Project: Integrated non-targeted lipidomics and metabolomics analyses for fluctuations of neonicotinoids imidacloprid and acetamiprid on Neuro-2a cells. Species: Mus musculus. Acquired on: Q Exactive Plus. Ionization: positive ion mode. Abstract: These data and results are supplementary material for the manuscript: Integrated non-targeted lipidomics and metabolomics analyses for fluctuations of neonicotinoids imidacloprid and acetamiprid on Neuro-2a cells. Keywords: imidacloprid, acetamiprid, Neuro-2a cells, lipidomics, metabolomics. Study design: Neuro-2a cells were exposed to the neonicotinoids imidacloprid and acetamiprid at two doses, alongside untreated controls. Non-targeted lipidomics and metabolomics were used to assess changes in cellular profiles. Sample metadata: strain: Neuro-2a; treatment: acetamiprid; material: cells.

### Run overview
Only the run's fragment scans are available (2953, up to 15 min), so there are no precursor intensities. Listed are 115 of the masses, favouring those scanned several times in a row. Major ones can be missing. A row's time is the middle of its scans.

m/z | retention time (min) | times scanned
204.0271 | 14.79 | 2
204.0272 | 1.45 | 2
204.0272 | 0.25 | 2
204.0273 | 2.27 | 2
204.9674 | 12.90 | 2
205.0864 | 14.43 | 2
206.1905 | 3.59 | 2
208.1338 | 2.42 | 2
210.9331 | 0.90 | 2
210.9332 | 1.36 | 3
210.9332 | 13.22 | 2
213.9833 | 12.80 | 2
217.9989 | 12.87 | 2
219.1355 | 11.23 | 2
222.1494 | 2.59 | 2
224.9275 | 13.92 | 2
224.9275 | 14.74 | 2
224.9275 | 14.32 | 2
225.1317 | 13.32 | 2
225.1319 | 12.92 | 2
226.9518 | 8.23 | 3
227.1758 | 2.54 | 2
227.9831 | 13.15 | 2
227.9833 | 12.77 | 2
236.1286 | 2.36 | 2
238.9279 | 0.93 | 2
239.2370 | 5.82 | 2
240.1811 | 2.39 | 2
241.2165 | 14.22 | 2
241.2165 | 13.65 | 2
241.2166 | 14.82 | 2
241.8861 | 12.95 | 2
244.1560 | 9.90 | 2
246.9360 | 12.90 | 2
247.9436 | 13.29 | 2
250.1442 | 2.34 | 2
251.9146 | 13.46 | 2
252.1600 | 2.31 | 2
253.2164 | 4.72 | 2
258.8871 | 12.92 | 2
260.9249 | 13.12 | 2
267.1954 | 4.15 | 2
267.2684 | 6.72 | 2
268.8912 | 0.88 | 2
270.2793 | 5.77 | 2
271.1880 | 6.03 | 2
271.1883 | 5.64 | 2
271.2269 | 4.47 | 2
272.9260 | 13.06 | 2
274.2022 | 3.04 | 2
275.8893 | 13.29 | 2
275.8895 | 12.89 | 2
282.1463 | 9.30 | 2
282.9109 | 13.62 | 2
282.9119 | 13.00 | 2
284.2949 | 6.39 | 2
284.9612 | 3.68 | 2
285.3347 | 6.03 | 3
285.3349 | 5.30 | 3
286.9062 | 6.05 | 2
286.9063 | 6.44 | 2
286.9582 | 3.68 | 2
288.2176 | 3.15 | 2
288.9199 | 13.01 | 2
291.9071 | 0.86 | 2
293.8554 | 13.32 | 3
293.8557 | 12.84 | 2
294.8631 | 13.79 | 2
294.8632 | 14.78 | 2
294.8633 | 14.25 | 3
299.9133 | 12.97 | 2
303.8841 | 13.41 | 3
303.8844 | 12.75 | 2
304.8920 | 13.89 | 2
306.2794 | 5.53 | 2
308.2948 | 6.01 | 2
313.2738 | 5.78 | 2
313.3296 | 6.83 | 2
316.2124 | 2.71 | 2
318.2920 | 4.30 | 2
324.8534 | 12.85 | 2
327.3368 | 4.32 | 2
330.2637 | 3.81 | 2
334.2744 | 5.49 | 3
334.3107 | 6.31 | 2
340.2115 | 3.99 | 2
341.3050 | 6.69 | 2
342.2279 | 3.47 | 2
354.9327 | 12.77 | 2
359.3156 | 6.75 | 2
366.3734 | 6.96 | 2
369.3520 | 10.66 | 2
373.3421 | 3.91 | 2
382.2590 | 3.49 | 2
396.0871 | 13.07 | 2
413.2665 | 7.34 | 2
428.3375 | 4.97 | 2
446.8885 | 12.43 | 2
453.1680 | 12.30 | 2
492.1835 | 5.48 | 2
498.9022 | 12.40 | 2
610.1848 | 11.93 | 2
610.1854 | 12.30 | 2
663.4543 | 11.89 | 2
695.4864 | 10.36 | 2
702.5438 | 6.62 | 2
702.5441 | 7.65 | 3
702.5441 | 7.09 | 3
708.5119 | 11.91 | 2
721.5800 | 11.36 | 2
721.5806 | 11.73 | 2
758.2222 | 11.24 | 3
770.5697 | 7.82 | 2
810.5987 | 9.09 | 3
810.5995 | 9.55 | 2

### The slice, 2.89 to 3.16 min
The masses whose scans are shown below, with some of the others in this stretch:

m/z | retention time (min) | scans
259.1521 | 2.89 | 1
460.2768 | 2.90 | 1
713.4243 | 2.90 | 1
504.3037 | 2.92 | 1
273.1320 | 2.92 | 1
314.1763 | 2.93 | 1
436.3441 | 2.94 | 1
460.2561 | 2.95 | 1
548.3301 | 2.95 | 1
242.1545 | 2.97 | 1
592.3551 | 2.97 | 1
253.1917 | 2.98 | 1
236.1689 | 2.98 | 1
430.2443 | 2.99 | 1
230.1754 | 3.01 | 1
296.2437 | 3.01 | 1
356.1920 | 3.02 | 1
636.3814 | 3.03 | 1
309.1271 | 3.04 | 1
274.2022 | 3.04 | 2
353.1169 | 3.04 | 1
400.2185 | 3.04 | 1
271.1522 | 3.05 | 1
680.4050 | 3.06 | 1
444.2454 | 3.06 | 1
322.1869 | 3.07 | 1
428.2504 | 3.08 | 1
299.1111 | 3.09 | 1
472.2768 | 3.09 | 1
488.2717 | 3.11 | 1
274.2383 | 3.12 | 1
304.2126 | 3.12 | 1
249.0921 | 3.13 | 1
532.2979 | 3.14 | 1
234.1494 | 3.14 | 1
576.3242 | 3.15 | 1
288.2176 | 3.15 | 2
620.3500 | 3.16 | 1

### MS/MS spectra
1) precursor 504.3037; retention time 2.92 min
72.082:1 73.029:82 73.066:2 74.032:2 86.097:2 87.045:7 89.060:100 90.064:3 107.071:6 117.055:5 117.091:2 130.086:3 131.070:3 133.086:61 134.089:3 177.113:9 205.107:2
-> Likely formula C21H42O12 ([M+NH4]+, ion C21H46NO12+). Likely class: Carboxylic acids and derivatives.

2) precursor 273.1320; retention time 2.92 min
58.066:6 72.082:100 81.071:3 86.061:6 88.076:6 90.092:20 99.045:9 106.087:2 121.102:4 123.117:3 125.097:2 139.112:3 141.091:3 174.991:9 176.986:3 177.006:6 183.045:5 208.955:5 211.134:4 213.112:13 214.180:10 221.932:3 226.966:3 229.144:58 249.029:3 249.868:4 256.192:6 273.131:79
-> Neutral losses: CO2 to 229.144, C2H4O2 to 213.112. Fragments with one fitting formula: 99.045 C5H7O2+, 90.092 C4H12NO+, 88.076 C4H10NO+, 86.061 C4H8NO+, 72.082 C4H10N+.

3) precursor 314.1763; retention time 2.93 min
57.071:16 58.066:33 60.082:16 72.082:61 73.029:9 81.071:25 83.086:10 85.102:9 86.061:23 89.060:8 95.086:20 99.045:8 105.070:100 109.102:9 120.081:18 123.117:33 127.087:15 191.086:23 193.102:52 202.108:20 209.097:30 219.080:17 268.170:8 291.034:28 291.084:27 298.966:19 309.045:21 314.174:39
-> Fragments with one fitting formula: 123.117 C9H15+, 105.070 C8H9+, 81.071 C6H9+, 72.082 C4H10N+, 58.066 C3H8N+. Tentative formulas, best first: C19H24NO3+ 0.75. If right, neutral C19H23NO3, [M+H]+.

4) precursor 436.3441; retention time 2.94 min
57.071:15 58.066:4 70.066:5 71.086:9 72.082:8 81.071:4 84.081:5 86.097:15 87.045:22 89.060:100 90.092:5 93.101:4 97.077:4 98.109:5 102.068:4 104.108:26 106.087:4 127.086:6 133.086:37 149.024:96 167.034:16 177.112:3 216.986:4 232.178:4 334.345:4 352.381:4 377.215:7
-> Tentative composition C26H46NO4+. Likely class: Benzene and substituted derivatives. This scan alone may not settle the call.

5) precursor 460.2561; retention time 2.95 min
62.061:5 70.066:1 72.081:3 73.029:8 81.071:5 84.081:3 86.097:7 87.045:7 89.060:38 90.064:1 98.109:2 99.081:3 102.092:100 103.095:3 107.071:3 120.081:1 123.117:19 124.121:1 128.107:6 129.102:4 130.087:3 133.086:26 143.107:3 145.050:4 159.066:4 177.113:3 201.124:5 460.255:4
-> Fragments with one fitting formula: 123.117 C9H15+, 102.092 C5H12NO+, 89.060 C4H9O2+, 87.045 C4H7O2+, 73.029 C3H5O2+. Tentative formulas, best first: C22H38NO9+ 0.16.

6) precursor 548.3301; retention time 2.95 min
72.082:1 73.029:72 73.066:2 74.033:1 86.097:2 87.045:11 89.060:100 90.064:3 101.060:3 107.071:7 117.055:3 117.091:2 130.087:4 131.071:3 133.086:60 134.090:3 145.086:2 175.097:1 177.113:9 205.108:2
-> Likely formula C23H46O13 ([M+NH4]+, ion C23H50NO13+).
Chance of each structure for C23H46O13 [M+NH4]+:
  O=C(O)CCOCCOCCOCCOCCOCCOCCOCCOCCOCCOCCO (0.24)
  COC(=O)COCCOCCOCCOCCOCCOCCOCCOCCOCCOCCO (0.19)
  none of these (0.57)

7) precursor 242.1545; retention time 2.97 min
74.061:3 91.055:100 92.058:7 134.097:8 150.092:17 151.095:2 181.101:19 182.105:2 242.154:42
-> The ion is C16H20NO+. Likely class: Benzene and substituted derivatives.

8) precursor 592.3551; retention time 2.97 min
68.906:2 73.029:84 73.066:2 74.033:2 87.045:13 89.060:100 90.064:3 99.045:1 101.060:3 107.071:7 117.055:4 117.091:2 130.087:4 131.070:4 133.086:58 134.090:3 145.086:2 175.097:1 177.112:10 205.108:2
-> Likely formula C25H50O14 ([M+NH4]+, ion C25H54NO14+).
Chance of each structure for C25H50O14 [M+NH4]+:
  O=COCCOCCOCCOCCOCCOCCOCCOCCOCCOCCOCCOCCO (in silico) (0.19)
  COC(=O)COCCOCCOCCOCCOCCOCCOCCOCCOCCOCCOCCO (0.05)
  O=C(O)CCOCCOCCOCCOCCOCCOCCOCCOCCOCCOCCOCCO (0.04)
  none of these (0.72)

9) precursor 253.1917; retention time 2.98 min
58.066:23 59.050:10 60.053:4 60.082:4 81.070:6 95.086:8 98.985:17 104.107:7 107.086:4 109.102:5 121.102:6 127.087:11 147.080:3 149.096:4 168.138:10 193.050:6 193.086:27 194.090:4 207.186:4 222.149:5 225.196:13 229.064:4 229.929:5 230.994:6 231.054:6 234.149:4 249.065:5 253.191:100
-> Neutral losses: CH2O2 to 207.186. Fragments with one fitting formula: 121.102 C9H13+, 104.107 C5H14NO+, 95.086 C7H11+, 59.050 C3H7O+, 58.066 C3H8N+.

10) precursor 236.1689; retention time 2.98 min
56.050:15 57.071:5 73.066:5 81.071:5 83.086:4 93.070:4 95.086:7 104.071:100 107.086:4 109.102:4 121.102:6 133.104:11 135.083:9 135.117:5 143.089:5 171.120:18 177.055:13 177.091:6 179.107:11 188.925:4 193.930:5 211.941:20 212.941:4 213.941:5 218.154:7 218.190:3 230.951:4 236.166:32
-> Fragments with one fitting formula: 104.071 C4H10NO2+, 73.066 C4H9O+. Tentative formulas, best first: C11H26NO2S+ 0.37.

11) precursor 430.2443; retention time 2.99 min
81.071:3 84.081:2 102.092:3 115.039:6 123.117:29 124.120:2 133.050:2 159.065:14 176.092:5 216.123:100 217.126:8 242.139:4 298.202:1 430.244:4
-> Likely COC(=O)CCC(=O)OCCN1C(C)(C)CC(OC(=O)CCC(=O)OC)CC1(C)C (C21H35NO8, [M+H]+). Likely class: Carboxylic acids and derivatives.
Chance of each structure for C21H35NO8 [M+H]+:
  COC(=O)CCC(=O)OCCN1C(C)(C)CC(OC(=O)CCC(=O)OC)CC1(C)C (0.78)
  none of these (0.22)

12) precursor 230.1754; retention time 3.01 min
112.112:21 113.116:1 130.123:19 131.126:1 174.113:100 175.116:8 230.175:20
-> Neutral losses: C4H8 to 174.113. Likely Icaridin, CCC(C)OC(=O)N1CCCCC1CCO (C12H23NO3, [M+H]+).
Chance of each structure for C12H23NO3 [M+H]+:
  Icaridin, CCC(C)OC(=O)N1CCCCC1CCO (0.81)
  none of these (0.19)

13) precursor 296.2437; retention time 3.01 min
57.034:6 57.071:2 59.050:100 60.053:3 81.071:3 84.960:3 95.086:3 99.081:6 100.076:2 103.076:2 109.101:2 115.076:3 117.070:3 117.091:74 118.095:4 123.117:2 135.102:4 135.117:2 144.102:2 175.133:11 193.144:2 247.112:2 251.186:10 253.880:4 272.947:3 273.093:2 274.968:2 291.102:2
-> Neutral losses: C2H7N to 251.186. Tentative composition C14H34NO5+.
Chance of each structure for C14H30O5 [M+NH4]+:
  CCOCC(C)OCC(C)OCC(C)OCC(C)O (0.06)
  2-[2-[2-(2-ethoxypropoxy)propoxy]propoxy]propan-1-ol, CCOC(C)COC(C)COC(C)COC(C)CO (0.04)
  none of these (0.90)

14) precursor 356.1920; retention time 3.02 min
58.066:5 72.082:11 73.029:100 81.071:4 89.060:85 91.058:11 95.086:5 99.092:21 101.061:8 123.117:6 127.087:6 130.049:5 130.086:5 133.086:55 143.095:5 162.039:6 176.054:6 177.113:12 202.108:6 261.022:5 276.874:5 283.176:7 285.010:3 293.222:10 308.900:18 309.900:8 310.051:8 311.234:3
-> Likely formula C14H26O9 ([M+NH4]+, ion C14H30NO9+).
Chance of each structure for C14H26O9 [M+NH4]+:
  O=C(O)CCOCCOCCOCCOCCOCCC(=O)O (0.43)
  none of these (0.57)

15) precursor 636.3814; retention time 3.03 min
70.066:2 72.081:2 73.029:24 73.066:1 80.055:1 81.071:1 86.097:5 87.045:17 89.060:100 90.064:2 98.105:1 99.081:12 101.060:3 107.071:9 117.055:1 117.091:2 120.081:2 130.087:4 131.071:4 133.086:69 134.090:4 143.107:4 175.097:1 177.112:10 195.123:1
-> Likely formula C27H54O15 ([M+NH4]+, ion C27H58NO15+). Likely class: Carboxylic acids and derivatives.
Chance of each structure for C27H54O15 [M+NH4]+:
  O=C(O)CCOCCOCCOCCOCCOCCOCCOCCOCCOCCOCCOCCOCCO (0.16)
  O=COCCOCCOCCOCCOCCOCCOCCOCCOCCOCCOCCOCCOCCO (in silico) (0.11)
  COC(=O)COCCOCCOCCOCCOCCOCCOCCOCCOCCOCCOCCOCCO (0.07)
  none of these (0.66)

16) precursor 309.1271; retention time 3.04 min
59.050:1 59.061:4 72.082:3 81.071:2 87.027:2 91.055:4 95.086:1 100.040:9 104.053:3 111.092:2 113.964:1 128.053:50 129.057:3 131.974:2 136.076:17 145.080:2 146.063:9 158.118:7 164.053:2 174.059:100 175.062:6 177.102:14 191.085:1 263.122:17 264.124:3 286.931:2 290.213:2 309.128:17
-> Neutral losses: CH2O2 to 263.122. Likely benzylpenilloic acid, CC1(C)SC(CNC(=O)Cc2ccccc2)NC1C(=O)O (C15H20N2O3S, [M+H]+). Likely class: Carboxylic acids and derivatives.
Chance of each structure for C15H20N2O3S [M+H]+:
  benzylpenilloic acid, CC1(C)SC(CNC(=O)Cc2ccccc2)NC1C(=O)O (0.76)
  none of these (0.24)

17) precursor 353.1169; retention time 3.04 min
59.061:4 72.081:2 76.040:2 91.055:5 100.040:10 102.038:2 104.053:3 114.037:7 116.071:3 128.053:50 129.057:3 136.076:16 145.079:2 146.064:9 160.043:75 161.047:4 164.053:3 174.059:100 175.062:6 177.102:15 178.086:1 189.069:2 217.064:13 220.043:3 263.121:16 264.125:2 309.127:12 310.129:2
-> Neutral losses: CO2 to 309.127. [M+H]+ of C16H20N2O5S; best candidate, uncertain: Benzylpenicilloic acid, CC1(C)SC(C(NC(=O)Cc2ccccc2)C(=O)O)NC1C(=O)O. Likely class: Carboxylic acids and derivatives.
Chance of each structure for C16H20N2O5S [M+H]+:
  Benzylpenicilloic acid, CC1(C)SC(C(NC(=O)Cc2ccccc2)C(=O)O)NC1C(=O)O (0.68)
  CC1(C)C(C(=O)O)N2C(=O)C(NC(=O)Cc3ccccc3)C2[SH]1O (0.07)
  none of these (0.25)

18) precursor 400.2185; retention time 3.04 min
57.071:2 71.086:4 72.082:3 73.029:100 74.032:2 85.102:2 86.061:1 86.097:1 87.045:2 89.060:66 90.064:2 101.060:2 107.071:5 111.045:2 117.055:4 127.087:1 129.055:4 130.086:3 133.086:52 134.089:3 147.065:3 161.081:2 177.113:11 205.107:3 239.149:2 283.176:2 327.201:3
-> Tentative composition C16H34NO10+.
Chance of each structure for C16H30O10 [M+NH4]+:
  O=C(O)CCOCCOCCOCCOCCOCCOCCC(=O)O (0.38)
  O=COCCOCCOCCOCCOCCOCCOCCOC=O (in silico) (0.03)
  none of these (0.59)

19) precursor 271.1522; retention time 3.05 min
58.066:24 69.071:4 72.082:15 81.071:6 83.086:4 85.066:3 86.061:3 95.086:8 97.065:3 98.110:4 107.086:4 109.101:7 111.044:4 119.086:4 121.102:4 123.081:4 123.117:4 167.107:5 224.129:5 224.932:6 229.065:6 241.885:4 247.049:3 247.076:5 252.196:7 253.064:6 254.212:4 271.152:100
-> Fragments with one fitting formula: 109.101 C8H13+, 95.086 C7H11+, 81.071 C6H9+, 72.082 C4H10N+, 58.066 C3H8N+.

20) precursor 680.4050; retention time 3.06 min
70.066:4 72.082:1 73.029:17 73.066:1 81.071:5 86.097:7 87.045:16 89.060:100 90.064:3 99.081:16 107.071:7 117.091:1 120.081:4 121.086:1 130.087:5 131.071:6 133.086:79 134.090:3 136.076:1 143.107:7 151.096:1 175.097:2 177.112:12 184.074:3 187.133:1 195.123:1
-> Likely formula C29H58O16 ([M+NH4]+, ion C29H62NO16+).
Chance of each structure for C29H58O16 [M+NH4]+:
  O=C(O)CCOCCOCCOCCOCCOCCOCCOCCOCCOCCOCCOCCOCCOCCO (0.21)
  COC(=O)COCCOCCOCCOCCOCCOCCOCCOCCOCCOCCOCCOCCOCCO (0.11)
  O=COCCOCCOCCOCCOCCOCCOCCOCCOCCOCCOCCOCCOCCOCCO (in silico) (0.04)
  none of these (0.64)

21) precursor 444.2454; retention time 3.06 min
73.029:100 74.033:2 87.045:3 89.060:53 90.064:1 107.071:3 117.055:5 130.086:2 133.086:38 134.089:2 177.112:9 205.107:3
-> Likely formula C18H34O11 ([M+NH4]+, ion C18H38NO11+). Likely class: Carboxylic acids and derivatives.
Chance of each structure for C18H34O11 [M+NH4]+:
  O=C(O)CCOCCOCCOCCOCCOCCOCCOCCC(=O)O (0.15)
  O=COCCOCCOCCOCCOCCOCCOCCOCCOC=O (in silico) (0.14)
  none of these (0.71)

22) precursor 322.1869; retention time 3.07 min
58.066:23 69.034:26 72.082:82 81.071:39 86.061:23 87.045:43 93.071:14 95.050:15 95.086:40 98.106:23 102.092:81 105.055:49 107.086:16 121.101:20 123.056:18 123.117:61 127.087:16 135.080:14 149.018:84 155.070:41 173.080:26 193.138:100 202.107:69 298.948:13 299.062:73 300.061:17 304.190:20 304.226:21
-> Tentative composition C14H28NO7+. The call may need more than this one scan.

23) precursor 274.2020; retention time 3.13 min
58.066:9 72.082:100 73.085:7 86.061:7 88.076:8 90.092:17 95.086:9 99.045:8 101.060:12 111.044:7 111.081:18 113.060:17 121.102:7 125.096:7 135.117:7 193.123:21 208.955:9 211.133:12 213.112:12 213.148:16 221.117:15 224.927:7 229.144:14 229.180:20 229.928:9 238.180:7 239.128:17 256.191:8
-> Tentative composition C14H28NO4+.

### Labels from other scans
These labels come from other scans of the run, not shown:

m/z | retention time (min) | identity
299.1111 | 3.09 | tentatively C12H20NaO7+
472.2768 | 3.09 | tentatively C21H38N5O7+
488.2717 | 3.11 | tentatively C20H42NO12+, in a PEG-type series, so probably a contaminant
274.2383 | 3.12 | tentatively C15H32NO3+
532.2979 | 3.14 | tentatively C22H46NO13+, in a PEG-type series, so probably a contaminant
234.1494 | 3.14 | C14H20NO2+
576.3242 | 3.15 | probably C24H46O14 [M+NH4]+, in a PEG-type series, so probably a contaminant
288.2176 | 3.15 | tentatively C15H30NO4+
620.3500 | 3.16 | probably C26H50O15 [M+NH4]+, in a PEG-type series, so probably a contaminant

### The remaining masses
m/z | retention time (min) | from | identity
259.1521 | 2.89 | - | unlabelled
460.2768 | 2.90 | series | probably an ethoxylated polymer, one of a series 44.026 Da apart in neutral mass
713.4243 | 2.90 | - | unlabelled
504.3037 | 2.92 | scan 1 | probably C21H42O12 [M+NH4]+, in a PEG-type series, so probably a contaminant
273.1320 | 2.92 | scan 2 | unlabelled
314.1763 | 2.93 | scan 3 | unlabelled
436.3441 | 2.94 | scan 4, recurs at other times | tentatively C26H46NO4+ (perhaps background, or a peak's tail)
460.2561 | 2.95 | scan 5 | unlabelled
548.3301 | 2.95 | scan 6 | probably C23H46O13 [M+NH4]+, in a PEG-type series, so probably a contaminant
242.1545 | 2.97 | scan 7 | C16H20NO+
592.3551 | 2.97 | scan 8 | probably C25H50O14 [M+NH4]+, in a PEG-type series, so probably a contaminant
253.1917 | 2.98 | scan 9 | unlabelled
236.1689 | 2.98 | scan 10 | unlabelled
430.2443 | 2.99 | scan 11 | likely COC(=O)CCC(=O)OCCN1C(C)(C)CC(OC(=O)CCC(=O)OC)CC1(C)C, C21H35NO8 [M+H]+, usually a lab contaminant
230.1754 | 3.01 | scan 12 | likely Icaridin, C12H23NO3 [M+H]+
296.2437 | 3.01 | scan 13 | tentatively C14H34NO5+
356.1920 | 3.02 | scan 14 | probably C14H26O9 [M+NH4]+, in a PEG-type series, so probably a contaminant
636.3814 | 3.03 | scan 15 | probably C27H54O15 [M+NH4]+, in a PEG-type series, so probably a contaminant
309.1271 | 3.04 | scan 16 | likely benzylpenilloic acid, C15H20N2O3S [M+H]+
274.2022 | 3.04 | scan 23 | tentatively C14H28NO4+
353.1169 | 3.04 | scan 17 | tentatively Benzylpenicilloic acid, C16H20N2O5S [M+H]+
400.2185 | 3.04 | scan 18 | tentatively C16H34NO10+, in a PEG-type series, so probably a contaminant
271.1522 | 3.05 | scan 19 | unlabelled
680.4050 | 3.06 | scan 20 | probably C29H58O16 [M+NH4]+
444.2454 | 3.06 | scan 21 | probably C18H34O11 [M+NH4]+, in a PEG-type series, so probably a contaminant
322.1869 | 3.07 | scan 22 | tentatively C14H28NO7+
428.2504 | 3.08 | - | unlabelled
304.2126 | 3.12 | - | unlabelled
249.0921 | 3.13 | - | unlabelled